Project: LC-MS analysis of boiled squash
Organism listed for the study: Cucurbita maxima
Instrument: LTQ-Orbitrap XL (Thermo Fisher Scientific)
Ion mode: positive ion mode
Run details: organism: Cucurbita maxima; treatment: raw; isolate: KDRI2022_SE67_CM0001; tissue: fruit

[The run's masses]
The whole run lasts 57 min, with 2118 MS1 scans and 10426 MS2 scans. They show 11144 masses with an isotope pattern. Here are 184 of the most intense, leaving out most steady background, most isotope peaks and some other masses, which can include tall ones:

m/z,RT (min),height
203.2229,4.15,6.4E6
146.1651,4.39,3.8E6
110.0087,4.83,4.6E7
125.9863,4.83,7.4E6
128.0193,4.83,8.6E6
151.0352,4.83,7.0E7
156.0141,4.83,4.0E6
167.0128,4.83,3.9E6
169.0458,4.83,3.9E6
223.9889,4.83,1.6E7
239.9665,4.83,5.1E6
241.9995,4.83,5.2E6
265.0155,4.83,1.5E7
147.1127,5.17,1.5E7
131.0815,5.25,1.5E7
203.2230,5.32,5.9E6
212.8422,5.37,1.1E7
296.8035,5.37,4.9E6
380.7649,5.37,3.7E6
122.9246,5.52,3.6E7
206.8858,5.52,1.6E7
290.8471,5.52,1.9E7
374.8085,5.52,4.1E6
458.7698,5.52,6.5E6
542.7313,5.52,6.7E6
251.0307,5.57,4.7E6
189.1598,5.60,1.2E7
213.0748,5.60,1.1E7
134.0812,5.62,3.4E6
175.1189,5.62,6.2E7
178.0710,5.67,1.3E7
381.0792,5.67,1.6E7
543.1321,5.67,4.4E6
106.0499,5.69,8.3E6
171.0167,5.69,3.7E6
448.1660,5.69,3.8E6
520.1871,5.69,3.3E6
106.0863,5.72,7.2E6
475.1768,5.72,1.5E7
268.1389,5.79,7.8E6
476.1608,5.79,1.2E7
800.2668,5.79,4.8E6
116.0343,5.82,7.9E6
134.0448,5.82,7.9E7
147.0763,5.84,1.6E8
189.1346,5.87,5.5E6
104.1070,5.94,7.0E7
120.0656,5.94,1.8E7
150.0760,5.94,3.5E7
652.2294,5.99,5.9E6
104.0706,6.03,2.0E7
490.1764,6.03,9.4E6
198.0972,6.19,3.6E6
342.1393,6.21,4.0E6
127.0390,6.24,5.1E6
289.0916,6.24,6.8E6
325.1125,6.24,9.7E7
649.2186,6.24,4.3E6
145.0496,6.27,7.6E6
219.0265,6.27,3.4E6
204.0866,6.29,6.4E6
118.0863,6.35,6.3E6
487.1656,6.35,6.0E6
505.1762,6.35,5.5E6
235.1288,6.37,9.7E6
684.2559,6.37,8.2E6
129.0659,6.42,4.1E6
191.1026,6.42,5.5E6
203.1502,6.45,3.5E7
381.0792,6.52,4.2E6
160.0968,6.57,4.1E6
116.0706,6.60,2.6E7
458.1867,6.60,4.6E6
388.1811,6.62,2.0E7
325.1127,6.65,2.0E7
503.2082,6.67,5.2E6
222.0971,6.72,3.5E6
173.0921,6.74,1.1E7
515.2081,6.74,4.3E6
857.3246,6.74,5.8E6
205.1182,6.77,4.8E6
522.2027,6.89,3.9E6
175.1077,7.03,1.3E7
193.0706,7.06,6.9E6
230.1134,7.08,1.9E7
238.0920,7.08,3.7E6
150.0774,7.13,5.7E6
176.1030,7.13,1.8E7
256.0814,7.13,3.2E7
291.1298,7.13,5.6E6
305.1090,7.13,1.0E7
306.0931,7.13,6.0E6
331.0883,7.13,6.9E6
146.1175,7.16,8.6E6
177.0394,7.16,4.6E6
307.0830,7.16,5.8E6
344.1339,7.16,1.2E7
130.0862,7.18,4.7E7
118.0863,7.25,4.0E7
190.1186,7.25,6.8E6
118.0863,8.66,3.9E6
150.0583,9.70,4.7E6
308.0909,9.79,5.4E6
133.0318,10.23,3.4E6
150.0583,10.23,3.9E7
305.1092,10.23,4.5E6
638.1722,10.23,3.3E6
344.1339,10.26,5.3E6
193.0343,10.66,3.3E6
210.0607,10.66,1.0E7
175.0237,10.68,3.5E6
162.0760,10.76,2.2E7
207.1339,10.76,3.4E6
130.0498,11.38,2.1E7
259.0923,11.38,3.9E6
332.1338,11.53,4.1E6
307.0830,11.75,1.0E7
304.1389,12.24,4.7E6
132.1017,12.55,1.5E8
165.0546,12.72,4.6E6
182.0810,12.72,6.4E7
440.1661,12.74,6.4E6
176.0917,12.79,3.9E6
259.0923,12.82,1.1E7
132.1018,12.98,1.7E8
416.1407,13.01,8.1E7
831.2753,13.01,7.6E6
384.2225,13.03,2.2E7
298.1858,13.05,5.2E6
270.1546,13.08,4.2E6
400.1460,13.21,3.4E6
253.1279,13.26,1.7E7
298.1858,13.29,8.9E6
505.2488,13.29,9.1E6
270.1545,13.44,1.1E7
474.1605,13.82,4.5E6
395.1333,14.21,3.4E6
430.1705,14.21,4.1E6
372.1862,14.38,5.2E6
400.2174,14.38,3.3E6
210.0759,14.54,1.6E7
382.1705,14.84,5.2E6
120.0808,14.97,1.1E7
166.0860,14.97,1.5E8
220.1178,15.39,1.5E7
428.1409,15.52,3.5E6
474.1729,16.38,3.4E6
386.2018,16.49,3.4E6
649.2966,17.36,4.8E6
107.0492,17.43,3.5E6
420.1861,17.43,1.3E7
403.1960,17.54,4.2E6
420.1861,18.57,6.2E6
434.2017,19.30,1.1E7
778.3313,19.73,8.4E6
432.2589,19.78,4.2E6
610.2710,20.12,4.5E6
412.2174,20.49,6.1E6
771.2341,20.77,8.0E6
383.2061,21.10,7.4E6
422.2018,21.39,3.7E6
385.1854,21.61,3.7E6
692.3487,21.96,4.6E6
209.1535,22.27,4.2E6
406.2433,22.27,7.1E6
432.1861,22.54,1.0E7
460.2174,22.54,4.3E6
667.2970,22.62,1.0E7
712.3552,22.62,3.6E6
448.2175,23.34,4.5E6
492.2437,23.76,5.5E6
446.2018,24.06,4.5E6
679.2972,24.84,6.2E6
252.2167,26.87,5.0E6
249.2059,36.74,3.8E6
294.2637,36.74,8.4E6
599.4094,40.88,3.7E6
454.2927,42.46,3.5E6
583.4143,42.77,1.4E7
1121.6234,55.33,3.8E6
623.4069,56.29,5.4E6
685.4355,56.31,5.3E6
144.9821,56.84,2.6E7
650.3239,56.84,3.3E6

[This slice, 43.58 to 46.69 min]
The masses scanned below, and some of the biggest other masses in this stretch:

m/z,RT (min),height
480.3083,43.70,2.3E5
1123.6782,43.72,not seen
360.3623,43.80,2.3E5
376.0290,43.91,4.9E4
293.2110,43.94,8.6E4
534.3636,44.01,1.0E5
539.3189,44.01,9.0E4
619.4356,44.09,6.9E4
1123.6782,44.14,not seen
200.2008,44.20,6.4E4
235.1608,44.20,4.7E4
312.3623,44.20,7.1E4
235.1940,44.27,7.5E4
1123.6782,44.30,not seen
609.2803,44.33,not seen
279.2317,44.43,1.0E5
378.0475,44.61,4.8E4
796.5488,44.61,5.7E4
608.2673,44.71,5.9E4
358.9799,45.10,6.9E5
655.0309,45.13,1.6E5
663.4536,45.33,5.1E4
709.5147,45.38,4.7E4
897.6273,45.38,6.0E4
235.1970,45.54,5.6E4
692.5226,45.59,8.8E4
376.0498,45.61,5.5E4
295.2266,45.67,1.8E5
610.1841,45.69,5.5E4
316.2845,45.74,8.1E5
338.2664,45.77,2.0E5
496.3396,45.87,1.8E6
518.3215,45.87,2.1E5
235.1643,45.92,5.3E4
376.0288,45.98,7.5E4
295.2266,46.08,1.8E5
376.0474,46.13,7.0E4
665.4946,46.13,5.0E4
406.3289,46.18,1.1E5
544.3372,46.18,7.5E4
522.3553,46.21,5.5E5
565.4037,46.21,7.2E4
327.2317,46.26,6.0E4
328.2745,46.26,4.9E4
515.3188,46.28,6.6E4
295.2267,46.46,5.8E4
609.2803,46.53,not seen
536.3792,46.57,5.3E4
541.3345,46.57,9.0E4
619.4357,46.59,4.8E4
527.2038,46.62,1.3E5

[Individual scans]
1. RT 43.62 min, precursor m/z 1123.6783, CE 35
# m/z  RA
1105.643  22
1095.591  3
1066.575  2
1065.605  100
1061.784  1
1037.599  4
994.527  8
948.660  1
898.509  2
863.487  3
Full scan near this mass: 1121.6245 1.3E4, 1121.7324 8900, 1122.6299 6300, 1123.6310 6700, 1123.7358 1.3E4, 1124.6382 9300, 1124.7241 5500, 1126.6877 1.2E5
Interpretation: C60H92N8NaO11+; most likely C60H92N8O11 as [M+Na]+. No structure assigned. A better scan would help confirm this. Estimated probability 0.80.
Fragment ions:
994.527 = C52H73N7NaO11+ (loss of C8H19N)
1065.605 = C56H82N8NaO11+ (loss of C4H10)
Structure candidates for C60H92N8O11 [M+Na]+, most likely first:
Aureobasidin A, CCC(C)C1NC(=O)C2CCCN2C(=O)C(Cc2ccccc2)N(C)C(=O)C(Cc2ccccc2)NC(=O)C(C(C)C)N(C)C(=O)C(C(C)CC)OC(=O)C(C(C)(C)O)N(C)C(=O)C(CC(C)C)NC(=O)C(C(C)C)N(C)C1=O, p=26%
other, p=74%

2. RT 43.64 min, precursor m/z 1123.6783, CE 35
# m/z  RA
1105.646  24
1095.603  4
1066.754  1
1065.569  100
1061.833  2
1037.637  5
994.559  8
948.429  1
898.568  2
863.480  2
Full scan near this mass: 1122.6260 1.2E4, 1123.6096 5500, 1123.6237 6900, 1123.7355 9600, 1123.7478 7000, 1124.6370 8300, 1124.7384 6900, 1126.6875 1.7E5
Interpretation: Ion formula probably C60H92N8NaO11+. A better scan would help confirm this. Some main peaks are unassigned, so the spectrum may be mixed.

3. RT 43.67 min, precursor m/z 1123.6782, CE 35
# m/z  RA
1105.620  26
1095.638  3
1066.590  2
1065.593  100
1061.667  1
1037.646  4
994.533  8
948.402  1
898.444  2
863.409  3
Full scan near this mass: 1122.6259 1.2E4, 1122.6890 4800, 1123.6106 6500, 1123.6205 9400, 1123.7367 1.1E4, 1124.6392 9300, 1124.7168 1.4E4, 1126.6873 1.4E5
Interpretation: C60H92N8NaO11+; most likely C60H92N8O11 as [M+Na]+. No structure assigned. A better scan would help confirm this. Estimated probability 0.80.
Fragment ions:
994.533 = C52H73N7NaO11+ (loss of C8H19N)
1065.593 = C56H82N8NaO11+ (loss of C4H10)
Structure candidates for C60H92N8O11 [M+Na]+, most likely first:
Aureobasidin A, CCC(C)C1NC(=O)C2CCCN2C(=O)C(Cc2ccccc2)N(C)C(=O)C(Cc2ccccc2)NC(=O)C(C(C)C)N(C)C(=O)C(C(C)CC)OC(=O)C(C(C)(C)O)N(C)C(=O)C(CC(C)C)NC(=O)C(C(C)C)N(C)C1=O, p=26%
other, p=74%

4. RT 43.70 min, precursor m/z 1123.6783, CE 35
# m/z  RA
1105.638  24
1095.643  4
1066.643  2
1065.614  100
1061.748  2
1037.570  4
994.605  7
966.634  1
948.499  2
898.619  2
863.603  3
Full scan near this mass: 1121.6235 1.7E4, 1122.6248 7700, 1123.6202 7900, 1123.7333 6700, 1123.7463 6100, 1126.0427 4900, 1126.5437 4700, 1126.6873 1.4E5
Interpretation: C60H92N8NaO11+; most likely C60H92N8O11 as [M+Na]+. No structure assigned. A better scan would help confirm this. Estimated probability 0.78.
Fragment ions:
1037.570 = C54H78N8NaO11+ (loss of C6H14)
Structure candidates for C60H92N8O11 [M+Na]+, most likely first:
Aureobasidin A, CCC(C)C1NC(=O)C2CCCN2C(=O)C(Cc2ccccc2)N(C)C(=O)C(Cc2ccccc2)NC(=O)C(C(C)C)N(C)C(=O)C(C(C)CC)OC(=O)C(C(C)(C)O)N(C)C(=O)C(CC(C)C)NC(=O)C(C(C)C)N(C)C1=O, p=26%
other, p=74%

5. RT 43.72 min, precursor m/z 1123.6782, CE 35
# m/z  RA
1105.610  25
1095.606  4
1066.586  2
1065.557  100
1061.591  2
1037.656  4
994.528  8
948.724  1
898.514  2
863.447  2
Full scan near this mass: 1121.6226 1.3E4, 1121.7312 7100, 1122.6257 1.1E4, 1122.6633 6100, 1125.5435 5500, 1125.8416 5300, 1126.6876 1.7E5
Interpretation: Ion formula probably C60H92N8NaO11+. A better scan would help confirm this. Some main peaks are unassigned, so the spectrum may be mixed.

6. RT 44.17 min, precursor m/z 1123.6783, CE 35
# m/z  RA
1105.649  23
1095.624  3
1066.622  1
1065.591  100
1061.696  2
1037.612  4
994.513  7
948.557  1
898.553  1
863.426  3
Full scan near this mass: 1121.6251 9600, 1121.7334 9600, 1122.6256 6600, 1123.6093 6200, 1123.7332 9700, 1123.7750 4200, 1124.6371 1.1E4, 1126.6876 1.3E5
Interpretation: C60H92N8NaO11+; most likely C60H92N8O11 as [M+Na]+. No structure assigned. A better scan would help confirm this. Estimated probability 0.81.
Fragment ions:
1065.591 = C56H82N8NaO11+ (loss of C4H10)
Structure candidates for C60H92N8O11 [M+Na]+, most likely first:
Aureobasidin A, CCC(C)C1NC(=O)C2CCCN2C(=O)C(Cc2ccccc2)N(C)C(=O)C(Cc2ccccc2)NC(=O)C(C(C)C)N(C)C(=O)C(C(C)CC)OC(=O)C(C(C)(C)O)N(C)C(=O)C(CC(C)C)NC(=O)C(C(C)C)N(C)C1=O, p=29%
other, p=71%

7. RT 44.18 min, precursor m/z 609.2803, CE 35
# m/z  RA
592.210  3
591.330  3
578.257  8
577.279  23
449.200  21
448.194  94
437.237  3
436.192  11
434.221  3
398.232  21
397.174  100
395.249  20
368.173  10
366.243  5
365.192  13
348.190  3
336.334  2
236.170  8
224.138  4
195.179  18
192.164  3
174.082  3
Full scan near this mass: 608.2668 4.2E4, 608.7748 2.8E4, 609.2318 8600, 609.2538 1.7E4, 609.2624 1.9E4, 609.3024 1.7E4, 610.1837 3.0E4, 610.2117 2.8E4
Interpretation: [M+H]+ of C33H40N2O9; best candidate, uncertain: Reserpine, COC(=O)C1C2CC3c4[nH]c5cc(OC)ccc5c4CCN3CC2CC(OC(=O)c2cc(OC)c(OC)c(OC)c2)C1OC. Estimated probability 0.62.
Fragment ions:
366.243 = C24H32NO2+
395.249 = C28H31N2+
397.174 = C22H25N2O5+
398.232 = C24H32NO4+
Structure candidates for C33H40N2O9 [M+H]+, most likely first:
Reserpine, COC(=O)C1C2CC3c4[nH]c5cc(OC)ccc5c4CCN3CC2CC(OC(=O)c2cc(OC)c(OC)c(OC)c2)C1OC, p=62%
Methoserpidine, COC(=O)C1C2CC3c4[nH]c5ccc(OC)cc5c4CCN3CC2CC(OC(=O)c2cc(OC)c(OC)c(OC)c2)C1OC, p=6%
other, p=32%

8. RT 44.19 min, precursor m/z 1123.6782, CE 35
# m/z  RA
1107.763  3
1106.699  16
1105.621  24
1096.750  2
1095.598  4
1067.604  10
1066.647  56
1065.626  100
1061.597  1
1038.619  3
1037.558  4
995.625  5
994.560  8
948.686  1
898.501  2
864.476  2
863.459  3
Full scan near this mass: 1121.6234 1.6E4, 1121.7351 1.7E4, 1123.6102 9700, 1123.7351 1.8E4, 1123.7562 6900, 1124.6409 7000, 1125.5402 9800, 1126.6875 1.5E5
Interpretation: C60H92N8NaO11+; most likely C60H92N8O11 as [M+Na]+. No structure assigned. A better scan would help confirm this. Estimated probability 0.81.
Fragment ions:
1037.558 = C54H78N8NaO11+ (loss of C6H14)
Structure candidates for C60H92N8O11 [M+Na]+, most likely first:
Aureobasidin A, CCC(C)C1NC(=O)C2CCCN2C(=O)C(Cc2ccccc2)N(C)C(=O)C(Cc2ccccc2)NC(=O)C(C(C)C)N(C)C(=O)C(C(C)CC)OC(=O)C(C(C)(C)O)N(C)C(=O)C(CC(C)C)NC(=O)C(C(C)C)N(C)C1=O, p=29%
other, p=71%

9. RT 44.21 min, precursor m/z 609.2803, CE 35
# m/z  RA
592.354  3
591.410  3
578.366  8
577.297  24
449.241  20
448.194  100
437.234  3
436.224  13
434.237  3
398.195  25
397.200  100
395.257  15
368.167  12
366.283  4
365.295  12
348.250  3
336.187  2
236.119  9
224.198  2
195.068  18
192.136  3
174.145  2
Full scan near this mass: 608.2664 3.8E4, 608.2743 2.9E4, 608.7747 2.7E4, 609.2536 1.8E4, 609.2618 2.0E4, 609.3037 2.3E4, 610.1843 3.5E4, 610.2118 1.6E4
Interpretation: [M+H]+ of C33H40N2O9; best candidate, uncertain: Reserpine, COC(=O)C1C2CC3c4[nH]c5cc(OC)ccc5c4CCN3CC2CC(OC(=O)c2cc(OC)c(OC)c(OC)c2)C1OC. Estimated probability 0.62.
Fragment ions:
365.295 = C25H37N2+
398.195 = C23H28NO5+
449.241 = C27H33N2O4+ (loss of C6H8O5)
Structure candidates for C33H40N2O9 [M+H]+, most likely first:
Reserpine, COC(=O)C1C2CC3c4[nH]c5cc(OC)ccc5c4CCN3CC2CC(OC(=O)c2cc(OC)c(OC)c(OC)c2)C1OC, p=62%
Methoserpidine, COC(=O)C1C2CC3c4[nH]c5ccc(OC)cc5c4CCN3CC2CC(OC(=O)c2cc(OC)c(OC)c(OC)c2)C1OC, p=9%
other, p=29%

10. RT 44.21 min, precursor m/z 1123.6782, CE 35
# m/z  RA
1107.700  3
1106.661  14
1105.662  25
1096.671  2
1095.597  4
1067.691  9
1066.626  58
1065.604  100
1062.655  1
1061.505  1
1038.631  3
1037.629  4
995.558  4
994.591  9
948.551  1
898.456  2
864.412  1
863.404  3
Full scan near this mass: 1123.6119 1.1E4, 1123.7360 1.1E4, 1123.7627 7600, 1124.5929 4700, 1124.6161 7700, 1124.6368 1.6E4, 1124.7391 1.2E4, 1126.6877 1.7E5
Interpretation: C60H92N8NaO11+; most likely C60H92N8O11 as [M+Na]+. No structure assigned. A better scan would help confirm this. Estimated probability 0.81.
Fragment ions:
1065.604 = C56H82N8NaO11+ (loss of C4H10)
1066.626 = C57H85N7NaO11+ (loss of C3H7N)
1105.662 = C60H90N8NaO10+ (loss of H2O)
1106.661 = C60H89N7NaO11+ (loss of NH3)
Structure candidates for C60H92N8O11 [M+Na]+, most likely first:
Aureobasidin A, CCC(C)C1NC(=O)C2CCCN2C(=O)C(Cc2ccccc2)N(C)C(=O)C(Cc2ccccc2)NC(=O)C(C(C)C)N(C)C(=O)C(C(C)CC)OC(=O)C(C(C)(C)O)N(C)C(=O)C(CC(C)C)NC(=O)C(C(C)C)N(C)C1=O, p=29%
other, p=71%

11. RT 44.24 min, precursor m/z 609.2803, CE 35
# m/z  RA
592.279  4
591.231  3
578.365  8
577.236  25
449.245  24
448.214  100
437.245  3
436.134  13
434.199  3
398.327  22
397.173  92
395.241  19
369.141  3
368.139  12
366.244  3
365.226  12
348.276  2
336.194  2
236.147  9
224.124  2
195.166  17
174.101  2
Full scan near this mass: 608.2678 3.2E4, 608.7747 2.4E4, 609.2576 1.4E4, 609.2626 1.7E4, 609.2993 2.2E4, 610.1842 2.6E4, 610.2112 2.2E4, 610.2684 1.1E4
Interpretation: [M+H]+ of C33H40N2O9; best candidate, uncertain: Reserpine, COC(=O)C1C2CC3c4[nH]c5cc(OC)ccc5c4CCN3CC2CC(OC(=O)c2cc(OC)c(OC)c(OC)c2)C1OC. A better scan would help confirm this. Estimated probability 0.51.
Fragment ions:
236.147 = C10H22NO5+
448.214 = C27H30NO5+ (loss of C6H11NO4)
Structure candidates for C33H40N2O9 [M+H]+, most likely first:
Reserpine, COC(=O)C1C2CC3c4[nH]c5cc(OC)ccc5c4CCN3CC2CC(OC(=O)c2cc(OC)c(OC)c(OC)c2)C1OC, p=51%
Methoserpidine, COC(=O)C1C2CC3c4[nH]c5ccc(OC)cc5c4CCN3CC2CC(OC(=O)c2cc(OC)c(OC)c(OC)c2)C1OC, p=13%
other, p=36%

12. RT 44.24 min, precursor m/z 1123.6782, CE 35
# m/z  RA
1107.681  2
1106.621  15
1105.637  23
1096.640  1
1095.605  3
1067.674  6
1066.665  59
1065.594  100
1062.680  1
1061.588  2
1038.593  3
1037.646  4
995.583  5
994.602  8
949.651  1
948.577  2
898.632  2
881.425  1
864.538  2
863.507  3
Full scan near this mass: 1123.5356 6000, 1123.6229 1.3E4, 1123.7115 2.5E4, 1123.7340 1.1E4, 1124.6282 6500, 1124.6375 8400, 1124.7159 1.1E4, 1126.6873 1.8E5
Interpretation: C60H92N8NaO11+; most likely C60H92N8O11 as [M+Na]+. No structure assigned. A better scan would help confirm this. Estimated probability 0.81.
Fragment ions:
1065.594 = C56H82N8NaO11+ (loss of C4H10)
Structure candidates for C60H92N8O11 [M+Na]+, most likely first:
Aureobasidin A, CCC(C)C1NC(=O)C2CCCN2C(=O)C(Cc2ccccc2)N(C)C(=O)C(Cc2ccccc2)NC(=O)C(C(C)C)N(C)C(=O)C(C(C)CC)OC(=O)C(C(C)(C)O)N(C)C(=O)C(CC(C)C)NC(=O)C(C(C)C)N(C)C1=O, p=29%
other, p=71%

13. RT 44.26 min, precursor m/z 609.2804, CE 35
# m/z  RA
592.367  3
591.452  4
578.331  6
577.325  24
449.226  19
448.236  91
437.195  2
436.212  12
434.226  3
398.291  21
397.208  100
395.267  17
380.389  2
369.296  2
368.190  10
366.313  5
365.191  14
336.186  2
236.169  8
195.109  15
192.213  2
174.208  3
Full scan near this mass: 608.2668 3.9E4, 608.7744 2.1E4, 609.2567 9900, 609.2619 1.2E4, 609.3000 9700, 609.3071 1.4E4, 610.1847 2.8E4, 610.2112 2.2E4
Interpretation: [M+H]+ of C33H40N2O9; best candidate, uncertain: Reserpine, COC(=O)C1C2CC3c4[nH]c5cc(OC)ccc5c4CCN3CC2CC(OC(=O)c2cc(OC)c(OC)c(OC)c2)C1OC. Estimated probability 0.56. Likely class: Corynanthean-type alkaloids.
Fragment ions:
368.190 = C15H30NO9+
436.212 = C26H30NO5+ (loss of C7H11NO4)
Structure candidates for C33H40N2O9 [M+H]+, most likely first:
Reserpine, COC(=O)C1C2CC3c4[nH]c5cc(OC)ccc5c4CCN3CC2CC(OC(=O)c2cc(OC)c(OC)c(OC)c2)C1OC, p=56%
Methoserpidine, COC(=O)C1C2CC3c4[nH]c5ccc(OC)cc5c4CCN3CC2CC(OC(=O)c2cc(OC)c(OC)c(OC)c2)C1OC, p=14%
other, p=30%

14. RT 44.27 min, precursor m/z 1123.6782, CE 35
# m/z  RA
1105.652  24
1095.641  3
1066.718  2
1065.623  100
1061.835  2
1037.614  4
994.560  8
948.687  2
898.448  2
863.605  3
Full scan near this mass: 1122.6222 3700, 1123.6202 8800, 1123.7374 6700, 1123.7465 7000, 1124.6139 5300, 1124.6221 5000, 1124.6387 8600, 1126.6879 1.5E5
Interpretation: C60H92N8NaO11+; most likely C60H92N8O11 as [M+Na]+. No structure assigned. A better scan would help confirm this. Estimated probability 0.81.
Fragment ions:
1065.623 = C58H86N6NaO11+ (loss of C2H6N2)
Structure candidates for C60H92N8O11 [M+Na]+, most likely first:
Aureobasidin A, CCC(C)C1NC(=O)C2CCCN2C(=O)C(Cc2ccccc2)N(C)C(=O)C(Cc2ccccc2)NC(=O)C(C(C)C)N(C)C(=O)C(C(C)CC)OC(=O)C(C(C)(C)O)N(C)C(=O)C(CC(C)C)NC(=O)C(C(C)C)N(C)C1=O, p=29%
other, p=71%

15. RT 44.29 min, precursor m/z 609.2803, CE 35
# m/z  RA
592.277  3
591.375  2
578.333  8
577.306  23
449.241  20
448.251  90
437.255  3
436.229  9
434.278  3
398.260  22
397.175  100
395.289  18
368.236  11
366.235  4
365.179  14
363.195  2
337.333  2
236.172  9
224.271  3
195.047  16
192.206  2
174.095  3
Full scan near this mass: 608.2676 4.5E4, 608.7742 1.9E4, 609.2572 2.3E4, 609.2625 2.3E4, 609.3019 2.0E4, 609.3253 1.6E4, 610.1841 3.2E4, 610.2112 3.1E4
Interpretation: [M+H]+ of C33H40N2O9; best candidate, uncertain: Reserpine, COC(=O)C1C2CC3c4[nH]c5cc(OC)ccc5c4CCN3CC2CC(OC(=O)c2cc(OC)c(OC)c(OC)c2)C1OC. A better scan would help confirm this. Estimated probability 0.58.
Fragment ions:
365.179 = C16H29O9+
368.236 = C27H30N+
397.175 = C22H25N2O5+
Structure candidates for C33H40N2O9 [M+H]+, most likely first:
Reserpine, COC(=O)C1C2CC3c4[nH]c5cc(OC)ccc5c4CCN3CC2CC(OC(=O)c2cc(OC)c(OC)c(OC)c2)C1OC, p=58%
Methoserpidine, COC(=O)C1C2CC3c4[nH]c5ccc(OC)cc5c4CCN3CC2CC(OC(=O)c2cc(OC)c(OC)c(OC)c2)C1OC, p=8%
other, p=34%

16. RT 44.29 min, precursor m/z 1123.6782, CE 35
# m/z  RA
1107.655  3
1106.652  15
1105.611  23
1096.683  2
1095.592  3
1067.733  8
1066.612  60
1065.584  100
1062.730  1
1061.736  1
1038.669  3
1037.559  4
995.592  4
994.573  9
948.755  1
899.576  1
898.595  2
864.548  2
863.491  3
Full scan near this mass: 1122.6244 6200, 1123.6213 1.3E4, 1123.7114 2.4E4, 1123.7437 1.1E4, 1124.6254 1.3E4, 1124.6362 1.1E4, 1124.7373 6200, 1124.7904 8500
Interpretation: Ion formula probably C60H92N8NaO11+. A better scan would help confirm this. Some main peaks are unassigned, so the spectrum may be mixed.

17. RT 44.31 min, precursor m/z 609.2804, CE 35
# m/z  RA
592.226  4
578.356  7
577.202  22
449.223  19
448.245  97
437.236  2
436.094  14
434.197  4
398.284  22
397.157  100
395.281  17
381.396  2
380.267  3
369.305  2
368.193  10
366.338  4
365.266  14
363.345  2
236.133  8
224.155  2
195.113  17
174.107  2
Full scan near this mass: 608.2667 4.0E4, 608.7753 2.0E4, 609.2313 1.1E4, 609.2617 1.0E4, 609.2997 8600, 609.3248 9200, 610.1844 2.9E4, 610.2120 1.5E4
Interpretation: [M+H]+ of C33H40N2O9; best candidate, uncertain: Reserpine, COC(=O)C1C2CC3c4[nH]c5cc(OC)ccc5c4CCN3CC2CC(OC(=O)c2cc(OC)c(OC)c(OC)c2)C1OC. A better scan would help confirm this. Estimated probability 0.50.
Fragment ions:
195.113 = C10H15N2O2+
368.193 = C15H30NO9+
397.157 = C18H25N2O8+
398.284 = C29H36N+
449.223 = C30H29N2O2+
Structure candidates for C33H40N2O9 [M+H]+, most likely first:
Reserpine, COC(=O)C1C2CC3c4[nH]c5cc(OC)ccc5c4CCN3CC2CC(OC(=O)c2cc(OC)c(OC)c(OC)c2)C1OC, p=50%
Methoserpidine, COC(=O)C1C2CC3c4[nH]c5ccc(OC)cc5c4CCN3CC2CC(OC(=O)c2cc(OC)c(OC)c(OC)c2)C1OC, p=21%
other, p=29%

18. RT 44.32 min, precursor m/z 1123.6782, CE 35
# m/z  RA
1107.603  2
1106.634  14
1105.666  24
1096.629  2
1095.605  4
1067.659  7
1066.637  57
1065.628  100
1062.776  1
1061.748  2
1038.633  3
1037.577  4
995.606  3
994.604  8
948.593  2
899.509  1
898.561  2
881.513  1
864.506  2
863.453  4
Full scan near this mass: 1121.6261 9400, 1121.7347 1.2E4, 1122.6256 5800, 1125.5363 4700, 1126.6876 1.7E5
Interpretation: [M+Na]+ of C60H92N8O11; a weak lead is Aureobasidin A, CCC(C)C1NC(=O)C2CCCN2C(=O)C(Cc2ccccc2)N(C)C(=O)C(Cc2ccccc2)NC(=O)C(C(C)C)N(C)C(=O)C(C(C)CC)OC(=O)C(C(C)(C)O)N(C)C(=O)C(CC(C)C)NC(=O)C(C(C)C)N(C)C1=O or something close to it. A better scan would help confirm this. Estimated probability 0.67.
Fragment ions:
1066.637 = C59H89N5NaO11+ (loss of CH3N3)
1105.666 = C60H90N8NaO10+ (loss of H2O)
Structure candidates for C60H92N8O11 [M+Na]+, most likely first:
Aureobasidin A, CCC(C)C1NC(=O)C2CCCN2C(=O)C(Cc2ccccc2)N(C)C(=O)C(Cc2ccccc2)NC(=O)C(C(C)C)N(C)C(=O)C(C(C)CC)OC(=O)C(C(C)(C)O)N(C)C(=O)C(CC(C)C)NC(=O)C(C(C)C)N(C)C1=O, p=14%
other, p=86%

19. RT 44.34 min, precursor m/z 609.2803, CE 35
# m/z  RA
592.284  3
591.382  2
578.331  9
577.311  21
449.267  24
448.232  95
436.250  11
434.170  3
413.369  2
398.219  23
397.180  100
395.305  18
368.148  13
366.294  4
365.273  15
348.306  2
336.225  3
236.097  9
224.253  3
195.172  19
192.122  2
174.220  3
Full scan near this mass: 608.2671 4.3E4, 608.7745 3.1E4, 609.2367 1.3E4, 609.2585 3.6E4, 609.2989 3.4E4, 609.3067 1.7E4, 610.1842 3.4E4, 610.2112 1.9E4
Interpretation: [M+H]+ of C33H40N2O9; best candidate, uncertain: Reserpine, COC(=O)C1C2CC3c4[nH]c5cc(OC)ccc5c4CCN3CC2CC(OC(=O)c2cc(OC)c(OC)c(OC)c2)C1OC. A better scan would help confirm this. Estimated probability 0.51.
Fragment ions:
368.148 = C21H22NO5+
397.180 = C27H25O3+
398.219 = C20H32NO7+
Structure candidates for C33H40N2O9 [M+H]+, most likely first:
Reserpine, COC(=O)C1C2CC3c4[nH]c5cc(OC)ccc5c4CCN3CC2CC(OC(=O)c2cc(OC)c(OC)c(OC)c2)C1OC, p=51%
Methoserpidine, COC(=O)C1C2CC3c4[nH]c5ccc(OC)cc5c4CCN3CC2CC(OC(=O)c2cc(OC)c(OC)c(OC)c2)C1OC, p=12%
other, p=37%

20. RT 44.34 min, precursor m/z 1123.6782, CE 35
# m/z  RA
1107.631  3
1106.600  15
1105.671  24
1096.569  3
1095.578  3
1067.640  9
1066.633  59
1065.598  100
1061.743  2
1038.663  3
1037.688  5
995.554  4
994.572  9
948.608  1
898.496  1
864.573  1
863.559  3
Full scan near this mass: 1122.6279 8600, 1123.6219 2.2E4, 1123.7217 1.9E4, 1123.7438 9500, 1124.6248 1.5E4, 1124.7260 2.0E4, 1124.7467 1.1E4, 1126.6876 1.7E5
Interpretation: [M+Na]+ of C60H92N8O11; a weak lead is Aureobasidin A, CCC(C)C1NC(=O)C2CCCN2C(=O)C(Cc2ccccc2)N(C)C(=O)C(Cc2ccccc2)NC(=O)C(C(C)C)N(C)C(=O)C(C(C)CC)OC(=O)C(C(C)(C)O)N(C)C(=O)C(CC(C)C)NC(=O)C(C(C)C)N(C)C1=O or something close to it. A better scan would help confirm this. Estimated probability 0.67.
Fragment ions:
1065.598 = C56H82N8NaO11+ (loss of C4H10)
1105.671 = C60H90N8NaO10+ (loss of H2O)
Structure candidates for C60H92N8O11 [M+Na]+, most likely first:
Aureobasidin A, CCC(C)C1NC(=O)C2CCCN2C(=O)C(Cc2ccccc2)N(C)C(=O)C(Cc2ccccc2)NC(=O)C(C(C)C)N(C)C(=O)C(C(C)CC)OC(=O)C(C(C)(C)O)N(C)C(=O)C(CC(C)C)NC(=O)C(C(C)C)N(C)C1=O, p=14%
other, p=86%

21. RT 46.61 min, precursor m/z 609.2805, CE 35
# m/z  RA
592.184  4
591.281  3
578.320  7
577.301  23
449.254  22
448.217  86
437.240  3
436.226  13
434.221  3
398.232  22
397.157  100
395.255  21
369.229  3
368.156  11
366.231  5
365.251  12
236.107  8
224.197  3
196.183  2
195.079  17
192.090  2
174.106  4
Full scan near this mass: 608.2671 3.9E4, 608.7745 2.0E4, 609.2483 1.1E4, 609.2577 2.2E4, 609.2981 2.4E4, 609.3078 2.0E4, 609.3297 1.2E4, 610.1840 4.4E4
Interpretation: [M+H]+ of C33H40N2O9; best candidate, uncertain: Reserpine, COC(=O)C1C2CC3c4[nH]c5cc(OC)ccc5c4CCN3CC2CC(OC(=O)c2cc(OC)c(OC)c(OC)c2)C1OC. A better scan would help confirm this. Estimated probability 0.51.
Fragment ions:
195.079 = C14H11O+
236.107 = C16H14NO+
397.157 = C18H25N2O8+
398.232 = C24H32NO4+
436.226 = C30H30NO2+
Structure candidates for C33H40N2O9 [M+H]+, most likely first:
Reserpine, COC(=O)C1C2CC3c4[nH]c5cc(OC)ccc5c4CCN3CC2CC(OC(=O)c2cc(OC)c(OC)c(OC)c2)C1OC, p=51%
Methoserpidine, COC(=O)C1C2CC3c4[nH]c5ccc(OC)cc5c4CCN3CC2CC(OC(=O)c2cc(OC)c(OC)c(OC)c2)C1OC, p=15%
other, p=34%

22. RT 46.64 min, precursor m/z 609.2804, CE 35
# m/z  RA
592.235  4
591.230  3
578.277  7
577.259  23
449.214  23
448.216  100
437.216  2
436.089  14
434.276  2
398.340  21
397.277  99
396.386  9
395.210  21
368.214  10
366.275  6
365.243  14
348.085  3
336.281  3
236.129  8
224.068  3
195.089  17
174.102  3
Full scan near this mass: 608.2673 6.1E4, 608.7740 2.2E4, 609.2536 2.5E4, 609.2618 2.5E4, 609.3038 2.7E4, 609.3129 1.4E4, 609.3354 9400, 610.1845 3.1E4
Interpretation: [M+H]+ of C33H40N2O9; best candidate, uncertain: Reserpine, COC(=O)C1C2CC3c4[nH]c5cc(OC)ccc5c4CCN3CC2CC(OC(=O)c2cc(OC)c(OC)c(OC)c2)C1OC. A better scan would help confirm this. Estimated probability 0.51.
Fragment ions:
236.129 = C13H18NO3+
365.243 = C20H33N2O4+
577.259 = C32H37N2O8+ (loss of CH4O)
Structure candidates for C33H40N2O9 [M+H]+, most likely first:
Reserpine, COC(=O)C1C2CC3c4[nH]c5cc(OC)ccc5c4CCN3CC2CC(OC(=O)c2cc(OC)c(OC)c(OC)c2)C1OC, p=51%
Methoserpidine, COC(=O)C1C2CC3c4[nH]c5ccc(OC)cc5c4CCN3CC2CC(OC(=O)c2cc(OC)c(OC)c(OC)c2)C1OC, p=15%
other, p=34%

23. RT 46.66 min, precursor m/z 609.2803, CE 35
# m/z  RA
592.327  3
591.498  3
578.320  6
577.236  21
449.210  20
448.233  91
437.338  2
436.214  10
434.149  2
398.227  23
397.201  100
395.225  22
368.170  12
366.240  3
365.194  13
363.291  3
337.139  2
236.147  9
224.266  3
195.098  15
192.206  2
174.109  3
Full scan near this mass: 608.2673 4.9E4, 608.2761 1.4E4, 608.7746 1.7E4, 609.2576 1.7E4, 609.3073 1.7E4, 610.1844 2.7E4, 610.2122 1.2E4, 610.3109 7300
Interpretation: Likely Reserpine, COC(=O)C1C2CC3c4[nH]c5cc(OC)ccc5c4CCN3CC2CC(OC(=O)c2cc(OC)c(OC)c(OC)c2)C1OC or a close isomer (C33H40N2O9, [M+H]+). A better scan would help confirm this. Estimated probability 0.81.
Fragment ions:
195.098 = C6H15N2O5+
236.147 = C10H22NO5+
368.170 = C18H26NO7+
397.201 = C24H29O5+
436.214 = C26H30NO5+ (loss of C7H11NO4)
448.233 = C24H34NO7+ (loss of C9H7NO2)
Structure candidates for C33H40N2O9 [M+H]+, most likely first:
Reserpine, COC(=O)C1C2CC3c4[nH]c5cc(OC)ccc5c4CCN3CC2CC(OC(=O)c2cc(OC)c(OC)c(OC)c2)C1OC, p=40%
Methoserpidine, COC(=O)C1C2CC3c4[nH]c5ccc(OC)cc5c4CCN3CC2CC(OC(=O)c2cc(OC)c(OC)c(OC)c2)C1OC, p=19%
other, p=41%

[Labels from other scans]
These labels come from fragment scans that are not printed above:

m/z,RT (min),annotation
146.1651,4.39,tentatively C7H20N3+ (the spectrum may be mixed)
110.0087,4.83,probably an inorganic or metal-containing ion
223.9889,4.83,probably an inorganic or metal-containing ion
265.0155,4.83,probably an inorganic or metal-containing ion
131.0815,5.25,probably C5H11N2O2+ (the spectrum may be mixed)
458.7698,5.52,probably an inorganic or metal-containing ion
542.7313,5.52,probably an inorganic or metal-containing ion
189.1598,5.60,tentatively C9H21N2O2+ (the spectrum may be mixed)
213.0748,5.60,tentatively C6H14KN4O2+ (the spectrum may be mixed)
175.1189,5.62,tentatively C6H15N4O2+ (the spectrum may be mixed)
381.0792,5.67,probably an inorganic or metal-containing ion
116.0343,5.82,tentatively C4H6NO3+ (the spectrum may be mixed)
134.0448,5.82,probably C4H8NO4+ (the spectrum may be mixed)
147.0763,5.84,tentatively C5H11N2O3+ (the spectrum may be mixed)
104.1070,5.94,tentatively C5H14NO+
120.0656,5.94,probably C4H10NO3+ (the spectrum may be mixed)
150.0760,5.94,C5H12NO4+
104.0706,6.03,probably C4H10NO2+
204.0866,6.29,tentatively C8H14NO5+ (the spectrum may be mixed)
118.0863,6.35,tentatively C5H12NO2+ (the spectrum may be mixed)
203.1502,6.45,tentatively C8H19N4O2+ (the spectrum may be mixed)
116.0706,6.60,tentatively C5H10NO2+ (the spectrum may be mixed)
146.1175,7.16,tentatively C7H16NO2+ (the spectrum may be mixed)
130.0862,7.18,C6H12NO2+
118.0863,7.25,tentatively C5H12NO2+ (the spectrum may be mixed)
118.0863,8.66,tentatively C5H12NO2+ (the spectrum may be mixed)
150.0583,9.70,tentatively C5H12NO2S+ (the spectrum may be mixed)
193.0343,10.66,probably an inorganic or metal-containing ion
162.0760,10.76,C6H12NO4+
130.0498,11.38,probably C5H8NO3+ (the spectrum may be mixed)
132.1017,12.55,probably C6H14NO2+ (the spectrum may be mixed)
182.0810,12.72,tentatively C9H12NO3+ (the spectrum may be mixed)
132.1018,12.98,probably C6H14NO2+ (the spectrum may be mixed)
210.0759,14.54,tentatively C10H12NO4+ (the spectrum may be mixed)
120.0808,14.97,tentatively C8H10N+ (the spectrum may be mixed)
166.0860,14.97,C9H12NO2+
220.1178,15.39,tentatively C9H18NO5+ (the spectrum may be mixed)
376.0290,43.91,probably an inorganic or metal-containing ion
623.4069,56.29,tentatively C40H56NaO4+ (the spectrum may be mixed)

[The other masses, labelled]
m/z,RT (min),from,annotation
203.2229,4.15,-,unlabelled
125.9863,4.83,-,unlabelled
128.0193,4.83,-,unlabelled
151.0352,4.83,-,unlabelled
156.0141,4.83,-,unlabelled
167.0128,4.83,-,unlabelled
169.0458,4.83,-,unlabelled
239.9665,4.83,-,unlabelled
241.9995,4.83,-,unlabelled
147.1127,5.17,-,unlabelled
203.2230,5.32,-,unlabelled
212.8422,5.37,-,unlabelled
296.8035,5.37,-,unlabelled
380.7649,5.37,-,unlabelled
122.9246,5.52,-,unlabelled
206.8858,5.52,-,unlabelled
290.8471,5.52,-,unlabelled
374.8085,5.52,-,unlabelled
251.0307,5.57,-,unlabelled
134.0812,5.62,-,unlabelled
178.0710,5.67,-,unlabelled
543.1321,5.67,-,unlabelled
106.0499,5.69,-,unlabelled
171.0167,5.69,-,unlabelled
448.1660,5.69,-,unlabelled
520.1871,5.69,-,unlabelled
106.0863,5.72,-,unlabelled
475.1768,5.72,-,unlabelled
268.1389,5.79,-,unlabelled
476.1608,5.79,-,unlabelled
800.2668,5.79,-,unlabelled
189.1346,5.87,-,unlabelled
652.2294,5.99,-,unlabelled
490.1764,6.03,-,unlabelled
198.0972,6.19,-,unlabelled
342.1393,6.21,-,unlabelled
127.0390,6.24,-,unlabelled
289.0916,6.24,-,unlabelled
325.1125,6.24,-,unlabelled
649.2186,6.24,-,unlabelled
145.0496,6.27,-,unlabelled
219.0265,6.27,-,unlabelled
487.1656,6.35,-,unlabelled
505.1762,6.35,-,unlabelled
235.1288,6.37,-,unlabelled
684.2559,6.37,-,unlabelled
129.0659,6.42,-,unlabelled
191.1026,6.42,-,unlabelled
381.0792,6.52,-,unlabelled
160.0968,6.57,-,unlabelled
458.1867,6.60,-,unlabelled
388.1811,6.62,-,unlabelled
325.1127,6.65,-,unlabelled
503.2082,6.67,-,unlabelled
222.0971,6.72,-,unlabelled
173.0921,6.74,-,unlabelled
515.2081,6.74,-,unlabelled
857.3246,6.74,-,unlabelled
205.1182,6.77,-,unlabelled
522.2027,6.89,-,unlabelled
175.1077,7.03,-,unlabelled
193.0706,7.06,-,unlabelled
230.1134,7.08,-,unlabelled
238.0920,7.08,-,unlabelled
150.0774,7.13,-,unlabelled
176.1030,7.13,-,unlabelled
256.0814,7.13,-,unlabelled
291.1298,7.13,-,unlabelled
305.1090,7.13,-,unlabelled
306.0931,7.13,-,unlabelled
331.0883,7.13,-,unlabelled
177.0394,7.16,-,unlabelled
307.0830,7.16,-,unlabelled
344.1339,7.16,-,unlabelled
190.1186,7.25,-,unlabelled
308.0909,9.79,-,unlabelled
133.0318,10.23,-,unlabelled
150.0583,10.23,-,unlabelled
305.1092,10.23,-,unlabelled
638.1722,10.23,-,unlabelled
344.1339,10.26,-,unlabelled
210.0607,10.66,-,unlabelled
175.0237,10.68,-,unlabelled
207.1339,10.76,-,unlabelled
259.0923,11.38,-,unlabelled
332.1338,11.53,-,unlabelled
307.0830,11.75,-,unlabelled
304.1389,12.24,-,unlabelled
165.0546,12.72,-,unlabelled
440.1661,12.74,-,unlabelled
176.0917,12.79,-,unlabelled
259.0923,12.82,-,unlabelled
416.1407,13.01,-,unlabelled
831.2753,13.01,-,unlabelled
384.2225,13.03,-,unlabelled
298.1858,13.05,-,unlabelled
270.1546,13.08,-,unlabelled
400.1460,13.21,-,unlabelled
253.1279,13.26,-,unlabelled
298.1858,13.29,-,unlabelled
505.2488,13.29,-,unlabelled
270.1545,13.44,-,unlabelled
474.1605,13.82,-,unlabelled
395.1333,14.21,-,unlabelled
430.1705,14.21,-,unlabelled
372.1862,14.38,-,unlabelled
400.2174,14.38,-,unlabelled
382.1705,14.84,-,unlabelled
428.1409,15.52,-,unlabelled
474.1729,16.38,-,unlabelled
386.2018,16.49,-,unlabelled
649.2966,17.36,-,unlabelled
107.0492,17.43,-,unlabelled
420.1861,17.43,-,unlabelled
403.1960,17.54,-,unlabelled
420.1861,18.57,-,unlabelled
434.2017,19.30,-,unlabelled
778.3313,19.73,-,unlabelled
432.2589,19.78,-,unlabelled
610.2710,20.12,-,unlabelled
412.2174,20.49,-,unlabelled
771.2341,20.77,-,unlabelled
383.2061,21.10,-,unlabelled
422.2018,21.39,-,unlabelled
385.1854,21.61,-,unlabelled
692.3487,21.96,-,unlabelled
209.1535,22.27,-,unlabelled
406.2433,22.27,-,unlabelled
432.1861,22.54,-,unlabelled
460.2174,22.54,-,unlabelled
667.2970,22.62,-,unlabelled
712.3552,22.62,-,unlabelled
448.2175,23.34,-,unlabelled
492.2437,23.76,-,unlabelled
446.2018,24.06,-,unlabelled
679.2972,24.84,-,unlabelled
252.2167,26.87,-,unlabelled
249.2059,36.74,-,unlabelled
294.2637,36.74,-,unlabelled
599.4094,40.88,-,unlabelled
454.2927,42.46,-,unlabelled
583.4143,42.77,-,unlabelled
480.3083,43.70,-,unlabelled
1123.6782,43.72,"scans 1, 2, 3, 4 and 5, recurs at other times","probably C60H92N8O11 [M+Na]+ (not in the survey scan, so doubtful) (perhaps background, or a peak's tail)"
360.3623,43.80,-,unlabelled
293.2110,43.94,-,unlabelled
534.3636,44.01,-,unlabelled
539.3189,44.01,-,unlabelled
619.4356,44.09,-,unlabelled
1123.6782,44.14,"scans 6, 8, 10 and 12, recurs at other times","probably C60H92N8O11 [M+Na]+ (not in the survey scan, so doubtful) (perhaps background, or a peak's tail)"
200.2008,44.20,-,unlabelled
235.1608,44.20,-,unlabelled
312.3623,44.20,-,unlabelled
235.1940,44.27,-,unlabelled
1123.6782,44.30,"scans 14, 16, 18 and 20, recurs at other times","tentatively Aureobasidin A or an isomer, C60H92N8O11 [M+Na]+ (not in the survey scan, so doubtful) (perhaps background, or a peak's tail)"
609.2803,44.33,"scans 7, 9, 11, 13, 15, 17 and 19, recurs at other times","tentatively Reserpine, C33H40N2O9 [M+H]+, often an added standard (not in the survey scan, so doubtful) (perhaps background, or a peak's tail)"
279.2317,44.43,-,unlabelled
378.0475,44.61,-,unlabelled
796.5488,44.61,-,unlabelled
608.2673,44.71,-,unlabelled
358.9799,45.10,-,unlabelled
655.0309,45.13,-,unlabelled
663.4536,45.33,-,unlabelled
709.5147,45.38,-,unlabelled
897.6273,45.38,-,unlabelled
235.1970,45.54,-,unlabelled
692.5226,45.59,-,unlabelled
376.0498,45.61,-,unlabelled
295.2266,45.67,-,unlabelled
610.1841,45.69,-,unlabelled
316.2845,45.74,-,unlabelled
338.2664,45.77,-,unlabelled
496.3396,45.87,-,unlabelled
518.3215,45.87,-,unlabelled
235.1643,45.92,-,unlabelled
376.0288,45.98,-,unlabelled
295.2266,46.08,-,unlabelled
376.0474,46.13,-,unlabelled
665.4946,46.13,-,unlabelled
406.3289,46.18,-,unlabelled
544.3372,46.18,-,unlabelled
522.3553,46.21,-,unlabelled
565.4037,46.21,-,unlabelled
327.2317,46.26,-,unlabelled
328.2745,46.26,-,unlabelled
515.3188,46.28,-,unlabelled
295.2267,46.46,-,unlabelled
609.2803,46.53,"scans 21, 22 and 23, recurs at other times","likely Reserpine or an isomer, C33H40N2O9 [M+H]+, often an added standard (not in the survey scan, so doubtful) (perhaps background, or a peak's tail)"
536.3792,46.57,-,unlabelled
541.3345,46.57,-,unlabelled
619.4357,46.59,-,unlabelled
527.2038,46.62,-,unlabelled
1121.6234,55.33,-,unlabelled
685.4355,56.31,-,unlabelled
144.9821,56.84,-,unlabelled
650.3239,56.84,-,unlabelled